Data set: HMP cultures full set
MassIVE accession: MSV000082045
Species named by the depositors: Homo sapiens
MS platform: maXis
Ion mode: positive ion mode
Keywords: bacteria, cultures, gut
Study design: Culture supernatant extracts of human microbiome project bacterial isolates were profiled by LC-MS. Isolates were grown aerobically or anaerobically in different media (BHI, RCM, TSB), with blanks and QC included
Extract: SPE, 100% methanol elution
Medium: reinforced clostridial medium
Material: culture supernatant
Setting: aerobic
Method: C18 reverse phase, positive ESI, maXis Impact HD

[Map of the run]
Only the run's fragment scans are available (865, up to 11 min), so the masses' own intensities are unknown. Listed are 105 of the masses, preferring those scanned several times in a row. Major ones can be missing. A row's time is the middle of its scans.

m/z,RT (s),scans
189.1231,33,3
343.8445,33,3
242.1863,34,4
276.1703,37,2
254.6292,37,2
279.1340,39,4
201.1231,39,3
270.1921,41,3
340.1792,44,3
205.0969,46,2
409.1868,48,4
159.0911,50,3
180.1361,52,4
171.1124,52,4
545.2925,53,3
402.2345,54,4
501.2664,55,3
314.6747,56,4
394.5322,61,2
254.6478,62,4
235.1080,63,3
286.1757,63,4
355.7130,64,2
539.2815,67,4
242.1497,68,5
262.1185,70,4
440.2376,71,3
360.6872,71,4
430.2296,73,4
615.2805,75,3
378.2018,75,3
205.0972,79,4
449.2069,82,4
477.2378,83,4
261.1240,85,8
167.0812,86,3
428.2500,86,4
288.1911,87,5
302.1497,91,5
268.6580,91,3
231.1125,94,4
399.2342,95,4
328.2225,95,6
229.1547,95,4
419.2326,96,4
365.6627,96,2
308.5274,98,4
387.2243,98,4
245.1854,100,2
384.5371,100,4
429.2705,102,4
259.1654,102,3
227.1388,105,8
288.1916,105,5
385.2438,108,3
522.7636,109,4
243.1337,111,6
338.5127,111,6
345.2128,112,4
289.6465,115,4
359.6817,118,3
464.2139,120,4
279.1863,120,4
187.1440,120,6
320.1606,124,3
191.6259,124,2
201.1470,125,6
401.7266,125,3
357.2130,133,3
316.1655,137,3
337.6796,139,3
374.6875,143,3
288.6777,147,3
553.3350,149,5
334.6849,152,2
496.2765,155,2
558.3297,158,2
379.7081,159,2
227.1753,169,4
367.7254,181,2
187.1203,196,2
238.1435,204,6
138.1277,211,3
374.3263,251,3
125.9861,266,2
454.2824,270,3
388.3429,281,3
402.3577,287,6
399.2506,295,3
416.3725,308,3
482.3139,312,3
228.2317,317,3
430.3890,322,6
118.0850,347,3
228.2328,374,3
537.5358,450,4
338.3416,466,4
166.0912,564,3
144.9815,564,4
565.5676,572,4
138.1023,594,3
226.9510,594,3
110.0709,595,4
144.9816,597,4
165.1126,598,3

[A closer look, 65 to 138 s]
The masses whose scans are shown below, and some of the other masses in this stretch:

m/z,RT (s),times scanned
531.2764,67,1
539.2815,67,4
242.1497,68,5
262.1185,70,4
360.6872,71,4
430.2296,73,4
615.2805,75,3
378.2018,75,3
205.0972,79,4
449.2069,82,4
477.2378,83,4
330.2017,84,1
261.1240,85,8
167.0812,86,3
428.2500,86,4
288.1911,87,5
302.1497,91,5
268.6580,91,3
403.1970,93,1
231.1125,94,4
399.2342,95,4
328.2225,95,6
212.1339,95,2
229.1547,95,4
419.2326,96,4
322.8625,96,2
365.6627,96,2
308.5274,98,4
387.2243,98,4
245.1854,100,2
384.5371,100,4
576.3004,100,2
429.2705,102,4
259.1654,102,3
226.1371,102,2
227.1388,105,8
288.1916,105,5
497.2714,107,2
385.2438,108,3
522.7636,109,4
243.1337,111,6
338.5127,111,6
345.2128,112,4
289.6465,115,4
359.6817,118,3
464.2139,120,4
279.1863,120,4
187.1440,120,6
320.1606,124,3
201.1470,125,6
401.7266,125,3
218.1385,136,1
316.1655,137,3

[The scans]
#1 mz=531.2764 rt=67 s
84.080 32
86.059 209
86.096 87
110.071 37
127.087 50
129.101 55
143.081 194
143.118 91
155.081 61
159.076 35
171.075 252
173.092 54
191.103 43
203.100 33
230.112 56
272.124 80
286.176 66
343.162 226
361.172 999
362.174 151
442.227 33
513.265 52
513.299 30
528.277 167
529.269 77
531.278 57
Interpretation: C22H39N6O9+; most likely C22H38N6O9 as [M+H]+. No structure assigned. Confidence 0.96.
Assigned peaks:
  531.278 precursor
  513.265 C22H37N6O8+ loss of H2O
  343.162 C19H23N2O4+
  230.112 C9H16N3O4+
  173.092 C7H13N2O3+
  171.075 C7H11N2O3+
  155.081 C7H11N2O2+
  143.118 C7H15N2O+
  143.081 C6H11N2O2+
  86.096 C5H12N+
  86.059 C4H8NO+

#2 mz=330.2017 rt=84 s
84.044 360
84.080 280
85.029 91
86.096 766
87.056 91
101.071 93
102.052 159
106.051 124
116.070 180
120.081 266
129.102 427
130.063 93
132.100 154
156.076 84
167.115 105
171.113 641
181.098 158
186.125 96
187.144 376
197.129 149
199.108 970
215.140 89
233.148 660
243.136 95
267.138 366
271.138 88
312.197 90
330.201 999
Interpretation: C15H28N3O5+; most likely C15H27N3O5 as [M+H]+. No structure assigned. Confidence 0.95.
Assigned peaks:
  330.201 precursor
  233.148 C10H21N2O4+ loss of C5H7NO
  199.108 C9H15N2O3+
  187.144 C9H19N2O2+
  186.125 C13H16N+
  171.113 C8H15N2O2+
  156.076 C6H10N3O2+
  130.063 C9H8N+
  116.070 C5H10NO2+
  106.051 C6H6N2+•
  101.071 C4H9N2O+
  86.096 C5H12N+
  85.029 C4H5O2+
  84.080 C5H10N+
  84.044 C4H6NO+

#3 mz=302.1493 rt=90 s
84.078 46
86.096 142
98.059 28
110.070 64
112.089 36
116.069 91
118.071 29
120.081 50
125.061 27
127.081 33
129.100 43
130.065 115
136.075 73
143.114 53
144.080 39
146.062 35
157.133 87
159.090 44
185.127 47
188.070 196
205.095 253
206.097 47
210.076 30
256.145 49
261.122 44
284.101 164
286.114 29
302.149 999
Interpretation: C16H20N3O3+; most likely C16H19N3O3 as [M+H]+. No structure assigned. Confidence 0.92. Likely class: Carboxylic acids and derivatives.
Assigned peaks:
  302.149 precursor
  261.122 C14H17N2O3+ loss of C2H3N
  256.145 C15H18N3O+ loss of CH2O2
  210.076 C13H10N2O+•
  205.095 C11H13N2O2+ loss of C5H7NO
  188.070 C11H10NO2+
  159.090 C10H11N2+
  144.080 C10H10N+
  136.075 C8H10NO+
  130.065 C9H8N+
  116.069 C5H10NO2+
  110.070 C5H8N3+
  98.059 C5H8NO+
  86.096 C5H12N+
Possible structures for C16H19N3O3 [M+H]+ (probability):
  prolyltryptophan, O=C(O)C(Cc1c[nH]c2ccccc12)NC(=O)C1CCCN1, p=43%
  not listed, p=57%

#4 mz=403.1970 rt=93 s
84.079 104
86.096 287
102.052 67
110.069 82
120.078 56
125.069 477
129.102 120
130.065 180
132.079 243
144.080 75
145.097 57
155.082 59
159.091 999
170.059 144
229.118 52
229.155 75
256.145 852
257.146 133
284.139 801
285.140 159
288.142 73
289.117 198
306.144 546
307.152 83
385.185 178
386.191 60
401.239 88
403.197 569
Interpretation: [M+H]+ of C20H26N4O5; a weak lead is CC(O)C(NC(=O)C(Cc1c[nH]c2ccccc12)NC(=O)C1CCCN1)C(=O)O or something close to it. Confidence 0.64.
Assigned peaks:
  403.197 precursor
  385.185 C20H25N4O4+ loss of H2O
  306.144 C15H20N3O4+ loss of C5H7NO
  289.117 C15H17N2O4+
  284.139 C16H18N3O2+
  229.155 C11H21N2O3+
  229.118 C10H17N2O4+
  170.059 C11H8NO+
  159.091 C10H11N2+
  155.082 C7H11N2O2+
  145.097 C6H13N2O2+
  144.080 C10H10N+
  132.079 C9H10N+
  130.065 C9H8N+
  125.069 C6H9N2O+
  86.096 C5H12N+
  84.079 C5H10N+

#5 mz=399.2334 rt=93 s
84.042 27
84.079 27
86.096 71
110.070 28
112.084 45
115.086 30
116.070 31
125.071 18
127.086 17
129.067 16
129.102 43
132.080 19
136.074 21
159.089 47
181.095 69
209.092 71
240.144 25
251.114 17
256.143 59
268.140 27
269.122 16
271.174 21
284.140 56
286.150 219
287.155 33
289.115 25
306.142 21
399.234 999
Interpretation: C17H31N6O5+; most likely C17H30N6O5 as [M+H]+. No structure assigned. Confidence 0.78.
Assigned peaks:
  399.234 precursor
  306.142 C15H20N3O4+
  286.150 C11H20N5O4+
  284.140 C16H18N3O2+
  271.174 C12H23N4O3+
  269.122 C11H17N4O4+
  268.140 C11H18N5O3+
  256.143 C15H18N3O+
  240.144 C10H18N5O2+
  209.092 C10H13N2O3+
  132.080 C9H10N+
  127.086 C6H11N2O+
  125.071 C6H9N2O+
  116.070 C5H10NO2+
  115.086 C5H11N2O+
  110.070 C5H8N3+
  86.096 C5H12N+

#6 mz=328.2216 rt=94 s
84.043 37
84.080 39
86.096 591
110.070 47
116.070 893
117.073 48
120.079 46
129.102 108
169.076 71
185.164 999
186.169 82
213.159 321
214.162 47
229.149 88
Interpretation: C16H30N3O4+; most likely C16H29N3O4 as [M+H]+. No structure assigned. Confidence 0.95. Likely class: Carboxylic acids and derivatives.
Assigned peaks:
  213.159 C11H21N2O2+
  185.164 C10H21N2O+
  169.076 C11H9N2+
  116.070 C5H10NO2+
  110.070 C5H8N3+
  86.096 C5H12N+
Possible structures for C16H29N3O4 [M+H]+ (probability):
  Ile-Val-Pro, CCC(C)C(N)C(=O)NC(C(=O)N1CCCC1C(=O)O)C(C)C, p=10%
  Val-Ile-Pro, CCC(C)C(NC(=O)C(N)C(C)C)C(=O)N1CCCC1C(=O)O, p=8%
  Leu-Val-Pro, CC(C)CC(N)C(=O)NC(C(=O)N1CCCC1C(=O)O)C(C)C, p=6%
  Val-Leu-Pro, CC(C)CC(NC(=O)C(N)C(C)C)C(=O)N1CCCC1C(=O)O, p=4%
  not listed, p=72%

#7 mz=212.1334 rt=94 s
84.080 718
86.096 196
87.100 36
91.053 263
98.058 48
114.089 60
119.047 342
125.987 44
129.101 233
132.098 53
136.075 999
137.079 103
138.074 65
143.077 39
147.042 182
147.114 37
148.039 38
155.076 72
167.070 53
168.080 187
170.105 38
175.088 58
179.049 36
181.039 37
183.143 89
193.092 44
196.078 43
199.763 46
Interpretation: No confident formula. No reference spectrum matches.

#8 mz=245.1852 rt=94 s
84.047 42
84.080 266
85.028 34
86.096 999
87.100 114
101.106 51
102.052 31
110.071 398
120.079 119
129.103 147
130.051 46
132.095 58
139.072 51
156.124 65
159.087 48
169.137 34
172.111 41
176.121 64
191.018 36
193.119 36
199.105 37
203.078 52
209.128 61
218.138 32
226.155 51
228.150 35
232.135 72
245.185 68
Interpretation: C12H25N2O3+; most likely C12H24N2O3 as [M+H]+. No structure assigned. Confidence 0.82.
Assigned peaks:
  245.185 precursor
  101.106 C5H13N2+
  86.096 C5H12N+
  84.080 C5H10N+

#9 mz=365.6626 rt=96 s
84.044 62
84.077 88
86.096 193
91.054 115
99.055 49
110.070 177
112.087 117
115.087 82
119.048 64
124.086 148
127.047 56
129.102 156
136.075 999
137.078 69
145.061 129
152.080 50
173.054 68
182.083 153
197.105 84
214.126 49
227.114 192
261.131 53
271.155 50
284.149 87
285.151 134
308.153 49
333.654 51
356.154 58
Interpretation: Low-mass fragments fit 115.087 C5H11N2O+, 91.054 C7H7+, 86.096 C5H12N+, 84.044 C4H6NO+. No confident formula. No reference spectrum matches.

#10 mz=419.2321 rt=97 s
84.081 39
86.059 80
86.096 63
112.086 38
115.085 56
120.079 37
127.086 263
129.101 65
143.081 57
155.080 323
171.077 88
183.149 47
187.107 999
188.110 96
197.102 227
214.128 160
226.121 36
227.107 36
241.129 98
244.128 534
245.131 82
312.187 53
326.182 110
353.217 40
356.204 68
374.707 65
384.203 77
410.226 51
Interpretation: Low-mass fragments fit 115.085 C5H11N2O+, 86.096 C5H12N+, 86.059 C4H8NO+. No confident formula. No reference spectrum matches.

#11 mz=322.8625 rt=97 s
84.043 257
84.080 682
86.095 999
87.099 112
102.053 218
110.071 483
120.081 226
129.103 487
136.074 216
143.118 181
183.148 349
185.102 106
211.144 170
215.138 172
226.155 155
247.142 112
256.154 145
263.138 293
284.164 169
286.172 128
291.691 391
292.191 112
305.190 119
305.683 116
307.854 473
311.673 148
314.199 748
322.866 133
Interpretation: Low-mass fragments fit 102.053 C4H8NO2+, 86.095 C5H12N+, 84.080 C5H10N+. No confident formula. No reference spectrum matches.

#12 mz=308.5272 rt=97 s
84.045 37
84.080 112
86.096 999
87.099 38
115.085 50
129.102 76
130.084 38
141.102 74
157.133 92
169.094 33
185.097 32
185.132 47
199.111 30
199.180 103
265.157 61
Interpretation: Low-mass fragments fit 86.096 C5H12N+, 84.080 C5H10N+. No confident formula. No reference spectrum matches.

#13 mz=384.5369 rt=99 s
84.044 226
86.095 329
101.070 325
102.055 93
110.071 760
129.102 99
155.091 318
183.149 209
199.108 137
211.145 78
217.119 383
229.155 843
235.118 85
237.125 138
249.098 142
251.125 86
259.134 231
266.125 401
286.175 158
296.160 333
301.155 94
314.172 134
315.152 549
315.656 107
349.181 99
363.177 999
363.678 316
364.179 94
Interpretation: Low-mass fragments fit 102.055 C4H8NO2+, 101.070 C4H9N2O+, 86.095 C5H12N+, 84.044 C4H6NO+. No confident formula. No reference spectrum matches.

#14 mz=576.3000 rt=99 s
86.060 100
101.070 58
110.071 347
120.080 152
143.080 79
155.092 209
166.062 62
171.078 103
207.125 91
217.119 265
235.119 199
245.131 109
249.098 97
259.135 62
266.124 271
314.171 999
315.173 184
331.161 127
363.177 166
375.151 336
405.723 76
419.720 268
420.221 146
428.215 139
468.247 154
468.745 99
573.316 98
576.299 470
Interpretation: Low-mass fragments fit 101.070 C4H9N2O+, 86.060 C4H8NO+. No confident formula. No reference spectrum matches.

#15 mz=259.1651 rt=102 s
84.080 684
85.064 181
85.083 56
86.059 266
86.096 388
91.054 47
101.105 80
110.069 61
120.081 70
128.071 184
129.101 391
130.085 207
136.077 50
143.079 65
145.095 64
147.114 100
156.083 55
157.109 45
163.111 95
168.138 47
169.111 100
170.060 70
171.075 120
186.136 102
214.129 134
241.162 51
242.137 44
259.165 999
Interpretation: C12H23N2O4+; most likely C12H22N2O4 as [M+H]+. No structure assigned. Confidence 0.98.
Assigned peaks:
  259.165 precursor
  242.137 C12H20NO4+ loss of NH3
  171.075 C7H11N2O3+ loss of C5H12O
  168.138 C10H18NO+ loss of C2H5NO3
  163.111 C11H15O+
  145.095 C6H13N2O2+
  143.079 C6H11N2O2+
  130.085 C6H12NO2+
  91.054 C7H7+
  86.096 C5H12N+
  86.059 C4H8NO+
  85.064 C5H9O+
  84.080 C5H10N+
Possible structures for C12H22N2O4 [M+H]+ (probability):
  CC(=O)CCCC(=O)NC(CCCCN)C(=O)O (in silico), p=12%
  CCC(C)C(=O)C(=O)NC(CCCCN)C(=O)O (in silico), p=3%
  not listed, p=85%

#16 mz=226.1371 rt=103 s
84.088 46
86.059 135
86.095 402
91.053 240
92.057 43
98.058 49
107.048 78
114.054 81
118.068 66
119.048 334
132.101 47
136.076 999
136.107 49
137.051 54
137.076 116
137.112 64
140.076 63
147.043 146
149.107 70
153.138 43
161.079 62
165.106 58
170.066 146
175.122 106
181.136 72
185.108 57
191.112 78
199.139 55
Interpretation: Low-mass fragments fit 86.095 C5H12N+. No confident formula. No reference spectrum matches.

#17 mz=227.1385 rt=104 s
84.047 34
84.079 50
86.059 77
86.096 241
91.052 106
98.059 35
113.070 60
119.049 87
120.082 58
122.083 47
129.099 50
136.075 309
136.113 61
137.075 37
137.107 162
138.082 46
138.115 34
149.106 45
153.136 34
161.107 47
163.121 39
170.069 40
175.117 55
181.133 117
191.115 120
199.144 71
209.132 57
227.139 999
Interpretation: Best ion formula, uncertain: C11H19N2O3+. Confidence 0.80.
Assigned peaks:
  227.139 precursor
  199.144 C10H19N2O2+ loss of CO
  181.133 C10H17N2O+ loss of CH2O2
  170.069 C7H10N2O3+•
  163.121 C10H15N2+ loss of CH2O2 + H2O
  161.107 C10H13N2+
  149.106 C9H13N2+ loss of C2H6O3
  137.107 C8H13N2+ loss of C3H6O3
  136.075 C8H10NO+ loss of C3H9NO2
  122.083 C7H10N2+•
  119.049 C8H7O+
  113.070 C5H9N2O+
  98.059 C5H8NO+
  86.096 C5H12N+
  86.059 C4H8NO+

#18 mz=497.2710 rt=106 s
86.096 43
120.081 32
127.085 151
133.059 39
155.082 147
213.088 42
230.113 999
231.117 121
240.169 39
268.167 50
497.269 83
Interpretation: [M+H]+ of C22H36N6O7; a weak lead is CCC(C)C(NC(=O)C1CCCN1C(=O)CN)C(=O)N1CCCC1C(=O)NC(CC(N)=O)C(=O)O or something close to it. Confidence 0.52. Likely class: Polypeptides.
Assigned peaks:
  497.269 precursor
  230.113 C9H16N3O4+
  213.088 C10H9N6+
  155.082 C7H11N2O2+
  127.085 C6H11N2O+
  86.096 C5H12N+

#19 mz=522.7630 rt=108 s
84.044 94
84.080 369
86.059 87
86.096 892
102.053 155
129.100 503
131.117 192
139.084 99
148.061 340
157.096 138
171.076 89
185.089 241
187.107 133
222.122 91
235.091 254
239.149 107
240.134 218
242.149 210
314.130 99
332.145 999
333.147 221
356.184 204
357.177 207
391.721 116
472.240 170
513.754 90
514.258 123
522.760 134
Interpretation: Low-mass fragments fit 102.053 C4H8NO2+, 86.096 C5H12N+, 86.059 C4H8NO+, 84.080 C5H10N+, 84.044 C4H6NO+. No confident formula. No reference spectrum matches.

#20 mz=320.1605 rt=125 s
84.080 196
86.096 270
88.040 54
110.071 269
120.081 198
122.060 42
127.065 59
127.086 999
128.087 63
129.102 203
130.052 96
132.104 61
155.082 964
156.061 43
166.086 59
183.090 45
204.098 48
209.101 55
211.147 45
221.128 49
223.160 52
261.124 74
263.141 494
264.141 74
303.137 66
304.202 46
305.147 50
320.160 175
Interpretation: C16H22N3O4+; most likely C16H21N3O4 as [M+H]+. No structure assigned. Confidence 0.93.
Assigned peaks:
  320.160 precursor
  261.124 C14H17N2O3+ loss of C2H5NO
  221.128 C12H17N2O2+ loss of C4H5NO2
  204.098 C7H14N3O4+
  183.090 C12H11N2+
  166.086 C9H12NO2+
  155.082 C7H11N2O2+
  127.086 C6H11N2O+
  122.060 C7H8NO+
  110.071 C5H8N3+
  88.040 C3H6NO2+
  86.096 C5H12N+
  84.080 C5H10N+
Possible structures for C16H21N3O4 [M+H]+ (probability):
  Gly-Phe-Pro, NCC(=O)NC(Cc1ccccc1)C(=O)N1CCCC1C(=O)O, p=9%
  Gly-Pro-Phe, NCC(=O)N1CCCC1C(=O)NC(Cc1ccccc1)C(=O)O, p=9%
  not listed, p=82%

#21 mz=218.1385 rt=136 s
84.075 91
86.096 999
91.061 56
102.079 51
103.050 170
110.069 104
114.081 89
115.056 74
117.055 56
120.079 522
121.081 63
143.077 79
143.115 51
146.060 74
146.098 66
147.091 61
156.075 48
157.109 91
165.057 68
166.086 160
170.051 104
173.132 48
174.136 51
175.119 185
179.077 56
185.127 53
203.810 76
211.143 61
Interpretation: Ion formula C10H20NO4+; adduct and structure open. Confidence 0.93.
Assigned peaks:
  166.086 C9H12NO2+
  117.055 C5H9O3+
  86.096 C5H12N+

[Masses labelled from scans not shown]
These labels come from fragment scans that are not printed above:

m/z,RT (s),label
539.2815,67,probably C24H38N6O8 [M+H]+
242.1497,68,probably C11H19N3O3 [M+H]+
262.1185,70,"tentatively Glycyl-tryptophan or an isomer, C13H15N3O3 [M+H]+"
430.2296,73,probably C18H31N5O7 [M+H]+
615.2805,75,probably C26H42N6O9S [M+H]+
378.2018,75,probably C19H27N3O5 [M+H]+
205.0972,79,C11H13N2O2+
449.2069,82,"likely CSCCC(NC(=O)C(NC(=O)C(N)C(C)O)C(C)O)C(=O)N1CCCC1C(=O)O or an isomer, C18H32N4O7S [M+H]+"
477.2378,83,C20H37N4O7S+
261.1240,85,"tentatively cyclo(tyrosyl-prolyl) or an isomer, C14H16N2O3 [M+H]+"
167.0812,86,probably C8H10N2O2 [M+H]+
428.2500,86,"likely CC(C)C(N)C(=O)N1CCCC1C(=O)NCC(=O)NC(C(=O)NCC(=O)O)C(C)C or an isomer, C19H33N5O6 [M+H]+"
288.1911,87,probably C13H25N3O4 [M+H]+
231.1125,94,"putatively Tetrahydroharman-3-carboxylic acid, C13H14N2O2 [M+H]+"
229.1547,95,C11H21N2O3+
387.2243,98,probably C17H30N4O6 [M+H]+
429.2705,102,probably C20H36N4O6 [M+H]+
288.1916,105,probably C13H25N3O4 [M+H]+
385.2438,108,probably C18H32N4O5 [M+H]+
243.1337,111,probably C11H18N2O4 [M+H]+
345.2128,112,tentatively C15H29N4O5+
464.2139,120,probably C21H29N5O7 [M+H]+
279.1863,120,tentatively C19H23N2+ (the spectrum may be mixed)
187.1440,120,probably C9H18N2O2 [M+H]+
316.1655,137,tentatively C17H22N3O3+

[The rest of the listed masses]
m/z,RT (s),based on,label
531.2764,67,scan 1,probably C22H38N6O9 [M+H]+
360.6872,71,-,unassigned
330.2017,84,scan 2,probably C15H27N3O5 [M+H]+
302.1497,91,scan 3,probably C16H19N3O3 [M+H]+
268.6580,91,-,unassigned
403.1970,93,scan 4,"tentatively CC(O)C(NC(=O)C(Cc1c[nH]c2ccccc12)NC(=O)C1CCCN1)C(=O)O or an isomer, C20H26N4O5 [M+H]+"
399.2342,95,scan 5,probably C17H30N6O5 [M+H]+
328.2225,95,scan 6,probably C16H29N3O4 [M+H]+
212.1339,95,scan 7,unassigned
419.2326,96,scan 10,unassigned
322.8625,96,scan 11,unassigned
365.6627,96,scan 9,unassigned
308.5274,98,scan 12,unassigned
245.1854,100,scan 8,probably C12H24N2O3 [M+H]+
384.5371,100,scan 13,unassigned
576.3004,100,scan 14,unassigned
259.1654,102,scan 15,probably C12H22N2O4 [M+H]+
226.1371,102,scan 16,unassigned
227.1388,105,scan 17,tentatively C11H19N2O3+
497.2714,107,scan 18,"tentatively CCC(C)C(NC(=O)C1CCCN1C(=O)CN)C(=O)N1CCCC1C(=O)NC(CC(N)=O)C(=O)O or an isomer, C22H36N6O7 [M+H]+"
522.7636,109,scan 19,unassigned
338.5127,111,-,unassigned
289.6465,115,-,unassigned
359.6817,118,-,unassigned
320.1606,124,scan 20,probably C16H21N3O4 [M+H]+
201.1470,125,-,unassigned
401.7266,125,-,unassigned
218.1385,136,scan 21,C10H20NO4+